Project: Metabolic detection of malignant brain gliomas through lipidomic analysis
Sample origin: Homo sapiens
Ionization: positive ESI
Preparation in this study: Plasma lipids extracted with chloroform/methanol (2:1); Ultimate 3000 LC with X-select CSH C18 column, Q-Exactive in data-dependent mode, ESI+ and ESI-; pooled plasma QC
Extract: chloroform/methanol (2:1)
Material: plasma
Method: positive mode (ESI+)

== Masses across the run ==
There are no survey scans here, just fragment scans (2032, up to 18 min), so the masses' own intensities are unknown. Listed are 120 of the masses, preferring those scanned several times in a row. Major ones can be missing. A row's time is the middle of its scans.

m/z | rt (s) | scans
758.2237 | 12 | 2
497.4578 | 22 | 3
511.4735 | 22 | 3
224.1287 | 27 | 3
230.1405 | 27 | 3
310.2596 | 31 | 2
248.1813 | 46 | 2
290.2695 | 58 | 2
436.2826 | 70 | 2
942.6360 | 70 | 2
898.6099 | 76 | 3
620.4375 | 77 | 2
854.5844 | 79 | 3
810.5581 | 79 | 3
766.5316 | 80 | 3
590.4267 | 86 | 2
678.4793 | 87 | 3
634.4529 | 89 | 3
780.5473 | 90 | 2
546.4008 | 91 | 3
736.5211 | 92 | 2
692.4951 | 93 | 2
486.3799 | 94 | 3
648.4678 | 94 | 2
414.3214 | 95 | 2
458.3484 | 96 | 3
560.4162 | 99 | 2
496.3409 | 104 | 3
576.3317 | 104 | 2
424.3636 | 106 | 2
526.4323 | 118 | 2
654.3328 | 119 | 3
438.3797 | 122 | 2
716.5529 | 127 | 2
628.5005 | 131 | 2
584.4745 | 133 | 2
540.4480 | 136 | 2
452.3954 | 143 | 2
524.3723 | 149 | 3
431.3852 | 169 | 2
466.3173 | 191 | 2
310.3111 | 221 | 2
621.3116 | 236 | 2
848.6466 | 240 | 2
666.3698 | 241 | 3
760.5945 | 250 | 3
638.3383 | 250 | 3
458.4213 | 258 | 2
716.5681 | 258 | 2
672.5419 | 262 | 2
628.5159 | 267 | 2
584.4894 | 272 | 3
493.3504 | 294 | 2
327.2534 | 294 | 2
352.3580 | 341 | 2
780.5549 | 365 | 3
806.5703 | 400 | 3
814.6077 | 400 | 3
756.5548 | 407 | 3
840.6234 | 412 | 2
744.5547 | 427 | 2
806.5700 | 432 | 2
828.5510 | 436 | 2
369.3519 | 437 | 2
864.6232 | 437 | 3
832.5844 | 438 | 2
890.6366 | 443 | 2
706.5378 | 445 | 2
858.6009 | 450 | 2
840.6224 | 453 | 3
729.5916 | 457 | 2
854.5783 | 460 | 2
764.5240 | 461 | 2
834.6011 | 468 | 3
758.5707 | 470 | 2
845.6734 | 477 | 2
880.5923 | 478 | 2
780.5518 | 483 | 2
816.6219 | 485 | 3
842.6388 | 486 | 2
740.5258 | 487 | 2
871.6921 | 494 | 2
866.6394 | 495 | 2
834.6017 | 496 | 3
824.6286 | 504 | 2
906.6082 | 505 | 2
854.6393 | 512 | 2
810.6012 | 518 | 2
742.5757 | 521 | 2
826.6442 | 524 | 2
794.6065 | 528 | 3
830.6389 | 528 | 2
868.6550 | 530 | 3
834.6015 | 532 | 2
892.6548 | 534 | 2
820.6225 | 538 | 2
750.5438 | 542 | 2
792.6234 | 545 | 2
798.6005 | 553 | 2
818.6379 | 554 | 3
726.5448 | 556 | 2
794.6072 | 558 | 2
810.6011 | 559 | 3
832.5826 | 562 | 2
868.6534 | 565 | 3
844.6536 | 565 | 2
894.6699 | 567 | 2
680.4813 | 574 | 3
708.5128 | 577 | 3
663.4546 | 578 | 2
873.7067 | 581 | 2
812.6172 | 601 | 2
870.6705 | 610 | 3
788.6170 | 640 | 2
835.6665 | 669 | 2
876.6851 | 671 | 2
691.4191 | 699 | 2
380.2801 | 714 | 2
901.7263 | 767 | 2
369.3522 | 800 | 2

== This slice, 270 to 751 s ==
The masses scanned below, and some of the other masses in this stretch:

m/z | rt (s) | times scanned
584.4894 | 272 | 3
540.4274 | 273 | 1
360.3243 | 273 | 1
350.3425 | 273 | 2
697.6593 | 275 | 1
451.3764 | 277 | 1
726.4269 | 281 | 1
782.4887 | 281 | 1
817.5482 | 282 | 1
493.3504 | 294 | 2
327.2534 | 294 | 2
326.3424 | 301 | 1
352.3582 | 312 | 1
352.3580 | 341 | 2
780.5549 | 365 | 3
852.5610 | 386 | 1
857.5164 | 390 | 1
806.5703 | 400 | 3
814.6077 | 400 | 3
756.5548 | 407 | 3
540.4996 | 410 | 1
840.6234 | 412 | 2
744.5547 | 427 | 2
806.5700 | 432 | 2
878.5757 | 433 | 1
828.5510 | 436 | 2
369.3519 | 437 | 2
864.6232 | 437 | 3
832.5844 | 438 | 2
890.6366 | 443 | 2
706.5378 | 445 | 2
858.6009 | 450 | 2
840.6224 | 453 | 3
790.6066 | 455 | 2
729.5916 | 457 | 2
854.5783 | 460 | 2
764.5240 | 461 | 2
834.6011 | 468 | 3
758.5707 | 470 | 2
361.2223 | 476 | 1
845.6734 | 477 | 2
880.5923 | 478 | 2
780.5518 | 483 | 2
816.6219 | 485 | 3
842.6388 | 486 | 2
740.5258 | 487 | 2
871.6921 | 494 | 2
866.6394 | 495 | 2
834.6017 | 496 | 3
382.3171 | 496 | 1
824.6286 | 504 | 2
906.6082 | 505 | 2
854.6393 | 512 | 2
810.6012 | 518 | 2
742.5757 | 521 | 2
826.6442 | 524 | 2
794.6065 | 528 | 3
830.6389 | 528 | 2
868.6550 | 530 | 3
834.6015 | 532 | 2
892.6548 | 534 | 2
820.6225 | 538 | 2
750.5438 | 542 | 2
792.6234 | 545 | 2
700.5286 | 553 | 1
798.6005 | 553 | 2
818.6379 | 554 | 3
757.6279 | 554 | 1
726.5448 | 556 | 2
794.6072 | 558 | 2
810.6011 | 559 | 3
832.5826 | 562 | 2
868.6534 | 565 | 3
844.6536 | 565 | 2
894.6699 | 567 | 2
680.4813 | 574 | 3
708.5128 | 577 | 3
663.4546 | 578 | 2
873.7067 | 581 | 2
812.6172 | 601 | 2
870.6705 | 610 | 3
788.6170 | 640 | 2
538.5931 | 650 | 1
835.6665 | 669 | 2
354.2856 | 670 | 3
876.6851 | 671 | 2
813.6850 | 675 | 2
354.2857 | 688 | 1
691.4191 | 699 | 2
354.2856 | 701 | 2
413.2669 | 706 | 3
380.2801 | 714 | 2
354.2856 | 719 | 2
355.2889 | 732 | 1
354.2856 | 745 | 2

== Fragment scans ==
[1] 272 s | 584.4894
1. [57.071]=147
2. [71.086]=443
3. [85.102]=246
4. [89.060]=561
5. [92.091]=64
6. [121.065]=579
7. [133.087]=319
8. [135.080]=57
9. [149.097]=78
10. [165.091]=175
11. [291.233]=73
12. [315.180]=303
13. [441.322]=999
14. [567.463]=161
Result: Tentatively CCCCCCCCCCOCCOCCOCCOCCOCCOc1ccc(CCCCCCCC)cc1 or a related isomer (C34H62O6, [M+NH4]+).
Peak assignments:
57.071 C4H9+
71.086 C5H11+
85.102 C6H13+
121.065 C8H9O+
135.080 C9H11O+
149.097 C10H13O+
165.091 C10H13O2+
291.233 C19H31O2+
441.322 C25H45O6+
567.463 C34H63O6+ loss of NH3

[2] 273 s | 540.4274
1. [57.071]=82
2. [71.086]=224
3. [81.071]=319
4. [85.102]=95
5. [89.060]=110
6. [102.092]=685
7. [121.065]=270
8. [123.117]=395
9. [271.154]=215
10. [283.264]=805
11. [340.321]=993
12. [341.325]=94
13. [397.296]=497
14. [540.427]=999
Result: Ion C31H58NO6+, likely [M+H]+ of C31H57NO6; structure open. Class: Fatty Acyls. A better scan would help confirm this.
Peak assignments:
57.071 C4H9+
71.086 C5H11+
81.071 C6H9+
85.102 C6H13+
102.092 C5H12NO+
121.065 C8H9O+
123.117 C9H15+
271.154 C14H23O5+
283.264 C18H35O2+
397.296 C23H41O5+
540.427 C31H58NO6+ precursor
Possible structures for C31H57NO6 [M+H]+ (probability):
CCCCCCCCCCCCCCCC(=O)OCCN1C(C)(C)CC(OC(=O)CCC(=O)O)CC1(C)C (in silico) 0.20
none of these 0.80

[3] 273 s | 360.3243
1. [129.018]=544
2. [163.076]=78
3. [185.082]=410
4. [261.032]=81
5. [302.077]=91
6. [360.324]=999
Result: Ion formula C22H43NNaO+; adduct and structure open. Another ion of the same compound would help confirm this.

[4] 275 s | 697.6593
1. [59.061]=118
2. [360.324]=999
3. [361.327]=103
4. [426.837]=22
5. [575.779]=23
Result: Ion formula probably C44H86N2NaO2+.
Peak assignments:
59.061 C2H7N2+
360.324 C22H43NNaO+

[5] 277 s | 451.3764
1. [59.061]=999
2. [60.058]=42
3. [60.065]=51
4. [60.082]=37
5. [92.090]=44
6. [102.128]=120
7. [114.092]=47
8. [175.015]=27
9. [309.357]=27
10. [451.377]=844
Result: By mass alone: 102.128 C6H16N+, 59.061 C2H7N2+.

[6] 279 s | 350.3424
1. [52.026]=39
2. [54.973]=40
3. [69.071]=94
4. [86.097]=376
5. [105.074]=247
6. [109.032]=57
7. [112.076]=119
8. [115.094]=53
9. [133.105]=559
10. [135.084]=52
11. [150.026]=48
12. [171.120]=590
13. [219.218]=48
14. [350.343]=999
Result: Ion formula C23H44NO+; adduct and structure open. A better scan would help confirm this.

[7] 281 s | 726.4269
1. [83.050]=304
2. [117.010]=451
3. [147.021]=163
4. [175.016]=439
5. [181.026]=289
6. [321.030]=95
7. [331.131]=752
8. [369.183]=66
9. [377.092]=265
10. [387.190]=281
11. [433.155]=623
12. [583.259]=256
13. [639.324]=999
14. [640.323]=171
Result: By mass alone: 83.050 C5H7O+.

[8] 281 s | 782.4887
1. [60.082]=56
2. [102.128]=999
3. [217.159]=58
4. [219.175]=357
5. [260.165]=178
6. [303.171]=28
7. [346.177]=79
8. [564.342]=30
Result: By mass alone: 102.128 C6H16N+, 60.082 C3H10N+.

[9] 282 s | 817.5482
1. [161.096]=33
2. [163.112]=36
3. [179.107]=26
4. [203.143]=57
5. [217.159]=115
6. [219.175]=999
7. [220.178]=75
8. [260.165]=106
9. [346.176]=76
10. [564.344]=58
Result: Ion C48H73N4O7+, likely [M+NH4]+ of C48H69N3O7; structure open. Class: Benzene and substituted derivatives.
Peak assignments:
203.143 C14H19O+
217.159 C15H21O+
219.175 C15H23O+
346.176 C18H24N3O4+
564.344 C33H46N3O5+
Possible structures for C48H69N3O7 [M+NH4]+ (probability):
CC(C)(C)c1cc(Cn2c(=O)n(Cc3cc(C(C)(C)C)c(O)c(C(C)(C)C)c3)c(=O)n(Cc3cc(C(C)(C)C)c(O)c(C(C)(C)CO)c3)c2=O)cc(C(C)(C)C)c1O (in silico) 0.06
CC(C)(C)c1cc(Cn2c(=O)n(Cc3cc(C(C)(C)C)c(O)c(C(C)(C)C)c3)c(=O)n(C(O)c3cc(C(C)(C)C)c(O)c(C(C)(C)C)c3)c2=O)cc(C(C)(C)C)c1O (in silico) 0.06
none of these 0.88

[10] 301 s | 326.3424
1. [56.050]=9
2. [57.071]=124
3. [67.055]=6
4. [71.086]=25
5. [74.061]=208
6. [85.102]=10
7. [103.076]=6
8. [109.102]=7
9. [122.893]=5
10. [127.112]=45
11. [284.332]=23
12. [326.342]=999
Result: Ion C21H44NO+, likely [M+H]+ of C21H43NO; structure open.
Peak assignments:
56.050 C3H6N+
57.071 C4H9+
71.086 C5H11+
74.061 C3H8NO+
85.102 C6H13+
127.112 C8H15O+
284.332 C19H42N+ loss of C2H2O
326.342 C21H44NO+ precursor
Possible structures for C21H43NO [M+H]+ (probability):
N-methyl-N-octadecylacetamide, CCCCCCCCCCCCCCCCCCN(C)C(C)=O 0.48
none of these 0.52

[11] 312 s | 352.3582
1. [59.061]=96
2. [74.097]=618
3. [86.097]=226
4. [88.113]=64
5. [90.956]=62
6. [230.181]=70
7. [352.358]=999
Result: Ion formula C23H46NO+; adduct and structure open.
Peak assignments:
74.097 C4H12N+
86.097 C5H12N+
88.113 C5H14N+
352.358 C23H46NO+ precursor

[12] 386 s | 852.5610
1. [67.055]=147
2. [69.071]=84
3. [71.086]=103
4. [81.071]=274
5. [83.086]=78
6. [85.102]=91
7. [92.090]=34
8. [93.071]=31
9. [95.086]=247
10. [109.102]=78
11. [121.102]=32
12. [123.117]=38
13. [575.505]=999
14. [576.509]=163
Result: [M+NH4]+ of PI 34:2, C43H79O13P (rule-based lipid annotation). Only the total of carbons and double bonds is known.
Peak assignments:
67.055 C5H7+
69.071 C5H9+
71.086 C5H11+
81.071 C6H9+
83.086 C6H11+
85.102 C6H13+
95.086 C7H11+
109.102 C8H13+
575.505 C37H67O4+

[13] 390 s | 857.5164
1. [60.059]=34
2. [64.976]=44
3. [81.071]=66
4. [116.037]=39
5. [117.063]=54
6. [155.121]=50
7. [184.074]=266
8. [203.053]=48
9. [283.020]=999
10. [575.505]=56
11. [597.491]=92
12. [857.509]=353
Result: Comes out with scan 12, and together they fit one molecule, C43H79O13P, as [M+NH4]+ there and [M+Na]+ here. The ion is then C43H79NaO13P+.
Peak assignments:
81.071 C6H9+
203.053 C6H12NaO6+
283.020 C6H13NaO9P+
597.491 C39H65O4+

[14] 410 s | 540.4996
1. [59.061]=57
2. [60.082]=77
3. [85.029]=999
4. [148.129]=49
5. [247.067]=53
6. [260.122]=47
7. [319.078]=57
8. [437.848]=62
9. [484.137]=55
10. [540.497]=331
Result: Ion formula C33H66NO4+; adduct and structure open. Class: Fatty Acyls.
Peak assignments:
60.082 C3H10N+
85.029 C4H5O2+
540.497 C33H66NO4+ precursor

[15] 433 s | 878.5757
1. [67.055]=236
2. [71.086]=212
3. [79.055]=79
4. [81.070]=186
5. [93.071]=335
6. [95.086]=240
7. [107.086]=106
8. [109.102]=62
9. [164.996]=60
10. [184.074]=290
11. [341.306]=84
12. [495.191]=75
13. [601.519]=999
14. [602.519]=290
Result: Ion formula probably C45H85NO13P+.
Peak assignments:
67.055 C5H7+
71.086 C5H11+
79.055 C6H7+
81.070 C6H9+
93.071 C7H9+
95.086 C7H11+
107.086 C8H11+
109.102 C8H13+
164.996 C4H6O5P+
184.074 C5H15NO4P+
341.306 C21H41O3+
601.519 C39H69O4+
602.519 C38H68NO4+

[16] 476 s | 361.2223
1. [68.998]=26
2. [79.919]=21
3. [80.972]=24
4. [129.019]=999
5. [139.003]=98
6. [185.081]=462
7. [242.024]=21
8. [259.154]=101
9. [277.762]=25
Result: Likely Tributyl citrate, CCCCOC(=O)CC(O)(CC(=O)OCCCC)C(=O)OCCCC or a close isomer (C18H32O7, [M+H]+). Class: Carboxylic acids and derivatives.
Peak assignments:
129.019 C5H5O4+
185.081 C9H13O4+
Possible structures for C18H32O7 [M+H]+ (probability):
Tributyl citrate, CCCCOC(=O)CC(O)(CC(=O)OCCCC)C(=O)OCCCC 0.40
tris(2-methylpropyl) 2-hydroxypropane-1,2,3-tricarboxylate, CC(C)COC(=O)CC(O)(CC(=O)OCC(C)C)C(=O)OCC(C)C 0.05
none of these 0.55

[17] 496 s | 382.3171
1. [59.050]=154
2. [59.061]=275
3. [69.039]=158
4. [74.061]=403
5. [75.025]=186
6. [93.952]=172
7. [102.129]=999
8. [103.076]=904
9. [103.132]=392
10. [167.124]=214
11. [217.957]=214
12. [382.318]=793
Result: By mass alone: 103.076 C5H11O2+, 102.129 C6H16N+, 74.061 C3H8NO+, 59.061 C2H7N2+.

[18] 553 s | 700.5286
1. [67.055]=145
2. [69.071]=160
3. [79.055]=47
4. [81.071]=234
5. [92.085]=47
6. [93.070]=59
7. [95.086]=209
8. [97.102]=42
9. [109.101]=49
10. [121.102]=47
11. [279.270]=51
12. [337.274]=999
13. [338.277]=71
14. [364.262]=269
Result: Ion formula C39H75NO7P+; adduct and structure open. Class: Glycerophospholipids.
Peak assignments:
67.055 C5H7+
69.071 C5H9+
79.055 C6H7+
81.071 C6H9+
93.070 C7H9+
95.086 C7H11+
97.102 C7H13+
109.101 C8H13+
121.102 C9H13+
279.270 C19H35O+
337.274 C21H37O3+
364.262 C18H39NO4P+

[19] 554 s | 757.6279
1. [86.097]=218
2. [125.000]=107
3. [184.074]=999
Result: Ion C43H86N2O6P+, likely [M+H]+ of C43H85N2O6P; structure open. Class: Sphingolipids.
Peak assignments:
86.097 C5H12N+
125.000 C2H6O4P+
184.074 C5H15NO4P+

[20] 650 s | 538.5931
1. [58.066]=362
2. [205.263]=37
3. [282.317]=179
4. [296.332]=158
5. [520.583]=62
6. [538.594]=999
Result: Ion formula probably C36H76NO+.
Peak assignments:
58.066 C3H8N+
282.317 C19H40N+
296.332 C20H42N+
520.583 C36H74N+ loss of H2O
538.594 C36H76NO+ precursor
Possible structures for C36H75NO [M+H]+ (probability):
2-hexyl-N-[3-(5-hexylundecoxy)propyl]-N-methylnonan-1-amine, CCCCCCCC(CCCCCC)CN(C)CCCOCCCCC(CCCCCC)CCCCCC 0.07
N,N-dioctadecylhydroxylamine, CCCCCCCCCCCCCCCCCCN(O)CCCCCCCCCCCCCCCCCC 0.06
none of these 0.87

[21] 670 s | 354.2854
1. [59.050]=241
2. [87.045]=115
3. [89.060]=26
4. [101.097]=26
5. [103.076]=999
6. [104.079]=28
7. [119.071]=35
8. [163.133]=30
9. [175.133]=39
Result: Ion C17H40NO6+, likely [M+NH4]+ of C17H36O6; structure open. Class: Organooxygen compounds.
Peak assignments:
59.050 C3H7O+
87.045 C4H7O2+
103.076 C5H11O2+
Possible structures for C17H36O6 [M+NH4]+ (probability):
CCCCOCCOCCOCOCCOCCOCCCC 0.42
none of these 0.58

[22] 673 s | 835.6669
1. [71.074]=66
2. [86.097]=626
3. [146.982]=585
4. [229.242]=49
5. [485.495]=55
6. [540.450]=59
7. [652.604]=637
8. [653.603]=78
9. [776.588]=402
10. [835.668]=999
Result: Lipid SM 42:2;O2 (C47H93N2O6P, [M+Na]+); chains and positions are not fixed.
Peak assignments:
86.097 C5H12N+
146.982 C2H5NaO4P+
485.495 C31H65O3+
835.668 C47H93N2NaO6P+ precursor

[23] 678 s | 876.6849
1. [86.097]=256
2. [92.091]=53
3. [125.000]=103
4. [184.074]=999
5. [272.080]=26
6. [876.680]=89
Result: Level 3: PC O-44:6 | C52H94NO7P | [M+H]+. Only the total of carbons and double bonds is known.
Peak assignments:
86.097 C5H12N+
125.000 C2H6O4P+
184.074 C5H15NO4P+
876.680 C52H95NO7P+ precursor

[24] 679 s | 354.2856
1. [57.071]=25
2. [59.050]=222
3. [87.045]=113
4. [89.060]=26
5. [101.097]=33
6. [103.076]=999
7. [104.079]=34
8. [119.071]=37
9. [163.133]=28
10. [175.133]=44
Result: Ion C17H40NO6+, likely [M+NH4]+ of C17H36O6; structure open. Class: Organooxygen compounds.
Peak assignments:
59.050 C3H7O+
87.045 C4H7O2+
103.076 C5H11O2+
175.133 C9H19O3+
Possible structures for C17H36O6 [M+NH4]+ (probability):
CCCCOCCOCCOCOCCOCCOCCCC 0.42
none of these 0.58

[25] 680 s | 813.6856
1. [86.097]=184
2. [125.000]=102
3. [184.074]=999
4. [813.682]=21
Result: sphingomyelin; SM 42:2;O2; C47H93N2O6P; [M+H]+. Sum composition; the individual chains are not resolved.
Peak assignments:
86.097 C5H12N+
125.000 C2H6O4P+
184.074 C5H15NO4P+
813.682 C47H94N2O6P+ precursor

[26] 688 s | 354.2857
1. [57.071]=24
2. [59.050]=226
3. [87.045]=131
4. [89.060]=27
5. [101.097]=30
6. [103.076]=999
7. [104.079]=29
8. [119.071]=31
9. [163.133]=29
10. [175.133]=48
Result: Ion C17H40NO6+, likely [M+NH4]+ of C17H36O6; structure open. Class: Organooxygen compounds.
Peak assignments:
59.050 C3H7O+
87.045 C4H7O2+
103.076 C5H11O2+
175.133 C9H19O3+
Possible structures for C17H36O6 [M+NH4]+ (probability):
CCCCOCCOCCOCOCCOCCOCCCC 0.42
none of these 0.58

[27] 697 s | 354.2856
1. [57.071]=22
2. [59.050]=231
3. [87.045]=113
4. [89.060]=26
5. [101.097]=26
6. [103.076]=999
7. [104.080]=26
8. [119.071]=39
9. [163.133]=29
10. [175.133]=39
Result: Ion C17H40NO6+, likely [M+NH4]+ of C17H36O6; structure open. Class: Organooxygen compounds.
Peak assignments:
59.050 C3H7O+
87.045 C4H7O2+
103.076 C5H11O2+
Possible structures for C17H36O6 [M+NH4]+ (probability):
CCCCOCCOCCOCOCCOCCOCCCC 0.42
none of these 0.58

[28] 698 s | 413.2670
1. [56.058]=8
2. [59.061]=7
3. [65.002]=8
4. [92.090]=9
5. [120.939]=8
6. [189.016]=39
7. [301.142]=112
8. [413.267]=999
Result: Ion formula C24H38NaO4+; adduct and structure open. Class: Benzene and substituted derivatives. Possibly formed in the source.
Peak assignments:
65.002 C4HO+
189.016 C8H6NaO4+
301.142 C16H22NaO4+
413.267 C24H38NaO4+ precursor

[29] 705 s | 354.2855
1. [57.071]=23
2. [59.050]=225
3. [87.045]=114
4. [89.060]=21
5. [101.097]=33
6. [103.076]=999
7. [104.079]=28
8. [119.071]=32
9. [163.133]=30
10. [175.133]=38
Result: Ion C17H40NO6+, likely [M+NH4]+ of C17H36O6; structure open. Class: Organooxygen compounds.
Peak assignments:
59.050 C3H7O+
87.045 C4H7O2+
103.076 C5H11O2+
Possible structures for C17H36O6 [M+NH4]+ (probability):
CCCCOCCOCCOCOCCOCCOCCCC 0.42
none of these 0.58

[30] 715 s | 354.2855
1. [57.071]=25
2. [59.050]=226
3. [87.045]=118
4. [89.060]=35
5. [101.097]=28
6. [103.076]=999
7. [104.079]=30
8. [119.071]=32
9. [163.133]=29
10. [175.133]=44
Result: Ion C17H40NO6+, likely [M+NH4]+ of C17H36O6; structure open. Class: Organooxygen compounds.
Peak assignments:
59.050 C3H7O+
87.045 C4H7O2+
103.076 C5H11O2+
175.133 C9H19O3+
Possible structures for C17H36O6 [M+NH4]+ (probability):
CCCCOCCOCCOCOCCOCCOCCCC 0.42
none of these 0.58

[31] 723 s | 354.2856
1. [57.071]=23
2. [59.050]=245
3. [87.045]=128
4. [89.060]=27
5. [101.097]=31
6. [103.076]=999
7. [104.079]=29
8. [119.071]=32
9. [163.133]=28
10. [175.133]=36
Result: Ion C17H40NO6+, likely [M+NH4]+ of C17H36O6; structure open. Class: Organooxygen compounds.
Peak assignments:
59.050 C3H7O+
87.045 C4H7O2+
103.076 C5H11O2+
Possible structures for C17H36O6 [M+NH4]+ (probability):
CCCCOCCOCCOCOCCOCCOCCCC 0.42
none of these 0.58

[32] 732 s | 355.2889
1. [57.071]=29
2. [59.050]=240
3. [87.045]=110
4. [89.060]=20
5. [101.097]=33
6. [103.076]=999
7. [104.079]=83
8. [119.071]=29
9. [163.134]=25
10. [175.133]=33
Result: Ion C17H40NO6+, likely [M+NH4]+ of C17H36O6; structure open. The selected precursor is its M+1 isotope peak.

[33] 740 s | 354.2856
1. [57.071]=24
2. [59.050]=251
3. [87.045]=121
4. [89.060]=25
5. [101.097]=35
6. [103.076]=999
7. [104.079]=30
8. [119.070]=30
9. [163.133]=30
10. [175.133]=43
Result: Ion C17H40NO6+, likely [M+NH4]+ of C17H36O6; structure open. Class: Organooxygen compounds.
Peak assignments:
59.050 C3H7O+
87.045 C4H7O2+
103.076 C5H11O2+
175.133 C9H19O3+
Possible structures for C17H36O6 [M+NH4]+ (probability):
CCCCOCCOCCOCOCCOCCOCCCC 0.42
none of these 0.58

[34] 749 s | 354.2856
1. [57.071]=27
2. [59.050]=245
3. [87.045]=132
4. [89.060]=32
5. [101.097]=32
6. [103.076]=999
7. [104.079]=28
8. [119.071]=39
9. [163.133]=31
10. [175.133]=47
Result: Ion C17H40NO6+, likely [M+NH4]+ of C17H36O6; structure open. Class: Organooxygen compounds.
Peak assignments:
59.050 C3H7O+
87.045 C4H7O2+
103.076 C5H11O2+
175.133 C9H19O3+
Possible structures for C17H36O6 [M+NH4]+ (probability):
CCCCOCCOCCOCOCCOCCOCCCC 0.42
none of these 0.58

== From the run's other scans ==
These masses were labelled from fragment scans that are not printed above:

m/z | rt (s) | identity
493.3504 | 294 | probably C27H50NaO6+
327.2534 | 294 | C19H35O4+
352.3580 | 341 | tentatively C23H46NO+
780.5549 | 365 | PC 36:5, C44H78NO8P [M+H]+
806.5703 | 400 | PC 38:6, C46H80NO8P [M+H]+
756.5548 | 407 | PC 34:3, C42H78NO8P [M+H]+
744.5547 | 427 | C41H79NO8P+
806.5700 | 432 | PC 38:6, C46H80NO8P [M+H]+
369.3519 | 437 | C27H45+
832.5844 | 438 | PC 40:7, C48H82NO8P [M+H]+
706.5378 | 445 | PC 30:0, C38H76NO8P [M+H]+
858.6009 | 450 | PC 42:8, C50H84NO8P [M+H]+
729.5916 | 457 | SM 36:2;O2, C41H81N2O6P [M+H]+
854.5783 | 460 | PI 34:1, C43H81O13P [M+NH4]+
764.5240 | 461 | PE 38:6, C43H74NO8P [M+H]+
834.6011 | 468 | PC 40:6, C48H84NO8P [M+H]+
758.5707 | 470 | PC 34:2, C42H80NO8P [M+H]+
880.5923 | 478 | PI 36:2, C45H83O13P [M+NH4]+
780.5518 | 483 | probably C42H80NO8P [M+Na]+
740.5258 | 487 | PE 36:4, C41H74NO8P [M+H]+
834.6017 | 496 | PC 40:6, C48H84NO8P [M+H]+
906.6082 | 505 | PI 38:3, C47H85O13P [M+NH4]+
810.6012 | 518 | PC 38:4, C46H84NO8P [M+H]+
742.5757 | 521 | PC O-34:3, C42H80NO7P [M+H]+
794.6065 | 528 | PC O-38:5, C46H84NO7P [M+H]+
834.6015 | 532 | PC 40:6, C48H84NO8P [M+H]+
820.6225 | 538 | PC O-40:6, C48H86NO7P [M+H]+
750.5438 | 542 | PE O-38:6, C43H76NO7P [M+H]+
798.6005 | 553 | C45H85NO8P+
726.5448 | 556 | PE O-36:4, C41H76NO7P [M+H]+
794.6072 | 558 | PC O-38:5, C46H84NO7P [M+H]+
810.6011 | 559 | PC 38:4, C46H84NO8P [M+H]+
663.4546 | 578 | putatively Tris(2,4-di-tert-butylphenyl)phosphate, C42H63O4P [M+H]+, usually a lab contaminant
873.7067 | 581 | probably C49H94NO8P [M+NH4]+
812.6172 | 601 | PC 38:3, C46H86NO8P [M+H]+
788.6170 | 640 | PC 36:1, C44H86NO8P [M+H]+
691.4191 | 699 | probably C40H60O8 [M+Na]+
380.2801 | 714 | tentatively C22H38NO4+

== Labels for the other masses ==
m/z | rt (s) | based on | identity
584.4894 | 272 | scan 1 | tentatively CCCCCCCCCCOCCOCCOCCOCCOCCOc1ccc(CCCCCCCC)cc1 or an isomer, C34H62O6 [M+NH4]+, usually a lab contaminant
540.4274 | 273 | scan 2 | probably C31H57NO6 [M+H]+
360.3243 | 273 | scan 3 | probably C22H43NNaO+
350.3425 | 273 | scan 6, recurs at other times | probably C23H44NO+ (perhaps background, or a peak's tail)
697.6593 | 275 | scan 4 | tentatively C44H86N2NaO2+
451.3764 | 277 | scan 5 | no label
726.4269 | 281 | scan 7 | no label
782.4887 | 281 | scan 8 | no label
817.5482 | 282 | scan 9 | probably C48H69N3O7 [M+NH4]+
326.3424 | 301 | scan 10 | probably C21H43NO [M+H]+
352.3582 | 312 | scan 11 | C23H46NO+
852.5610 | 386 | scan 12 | PI 34:2, C43H79O13P [M+NH4]+
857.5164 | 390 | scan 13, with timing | probably [M+Na]+ of the molecule that gives 852.5610 (PI 34:2)
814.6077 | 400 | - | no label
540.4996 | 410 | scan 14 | C33H66NO4+
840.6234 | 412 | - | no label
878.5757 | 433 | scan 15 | tentatively C45H85NO13P+
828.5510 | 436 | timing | probably [M+Na]+ of the molecule that gives 806.5700 (PC 38:6)
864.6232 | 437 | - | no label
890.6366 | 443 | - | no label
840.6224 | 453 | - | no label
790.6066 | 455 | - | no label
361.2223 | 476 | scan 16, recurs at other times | likely Tributyl citrate or an isomer, C18H32O7 [M+H]+, usually a lab contaminant (perhaps background, or a peak's tail)
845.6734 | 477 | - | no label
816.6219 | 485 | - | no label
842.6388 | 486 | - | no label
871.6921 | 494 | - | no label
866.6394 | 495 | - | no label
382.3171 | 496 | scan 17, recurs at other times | no label (perhaps background, or a peak's tail)
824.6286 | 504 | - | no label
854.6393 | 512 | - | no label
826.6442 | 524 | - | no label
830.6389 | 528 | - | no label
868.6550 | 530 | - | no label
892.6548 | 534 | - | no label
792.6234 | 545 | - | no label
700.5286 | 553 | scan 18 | C39H75NO7P+
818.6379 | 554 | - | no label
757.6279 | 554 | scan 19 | probably C43H85N2O6P [M+H]+
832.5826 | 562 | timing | probably [M+Na]+ of the molecule that gives 810.6011 (PC 38:4)
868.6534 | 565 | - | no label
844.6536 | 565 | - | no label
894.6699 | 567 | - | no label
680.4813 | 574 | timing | probably [M+NH4]+ of the molecule that gives 663.4546 (putatively Tris(2,4-di-tert-butylphenyl)phosphate), usually a lab contaminant
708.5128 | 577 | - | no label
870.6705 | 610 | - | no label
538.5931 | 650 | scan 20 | tentatively C36H76NO+
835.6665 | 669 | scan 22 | SM 42:2;O2, C47H93N2O6P [M+Na]+
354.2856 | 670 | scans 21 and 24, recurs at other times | probably C17H36O6 [M+NH4]+ (perhaps background, or a peak's tail)
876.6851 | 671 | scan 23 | PC O-44:6, C52H94NO7P [M+H]+
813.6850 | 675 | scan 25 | SM 42:2;O2, C47H93N2O6P [M+H]+
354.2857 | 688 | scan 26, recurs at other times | probably C17H36O6 [M+NH4]+ (perhaps background, or a peak's tail)
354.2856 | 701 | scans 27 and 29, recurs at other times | probably C17H36O6 [M+NH4]+ (perhaps background, or a peak's tail)
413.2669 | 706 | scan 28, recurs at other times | C24H38NaO4+ (perhaps background, or a peak's tail)
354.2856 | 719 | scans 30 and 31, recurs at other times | probably C17H36O6 [M+NH4]+ (perhaps background, or a peak's tail)
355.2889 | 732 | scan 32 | perhaps an isotope peak of C17H40NO6+
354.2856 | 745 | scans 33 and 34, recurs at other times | probably C17H36O6 [M+NH4]+ (perhaps background, or a peak's tail)

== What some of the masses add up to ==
- At 386 s, 2 masses probably come from one molecule, PI 34:2 (C43H79O13P): 852.5610 [M+NH4]+ and 857.5164 [M+Na]+.
- At 432 s, 2 masses probably come from one molecule, PC 38:6 (C46H80NO8P): 806.5700 [M+H]+ and 828.5510 [M+Na]+.
- At 559 s, 2 masses probably come from one molecule, PC 38:4 (C46H84NO8P): 810.6011 [M+H]+ and 832.5826 [M+Na]+.
- At 578 s, 2 masses probably come from one molecule, putatively Tris(2,4-di-tert-butylphenyl)phosphate (C42H63O4P), usually a lab contaminant: 663.4546 [M+H]+ and 680.4813 [M+NH4]+.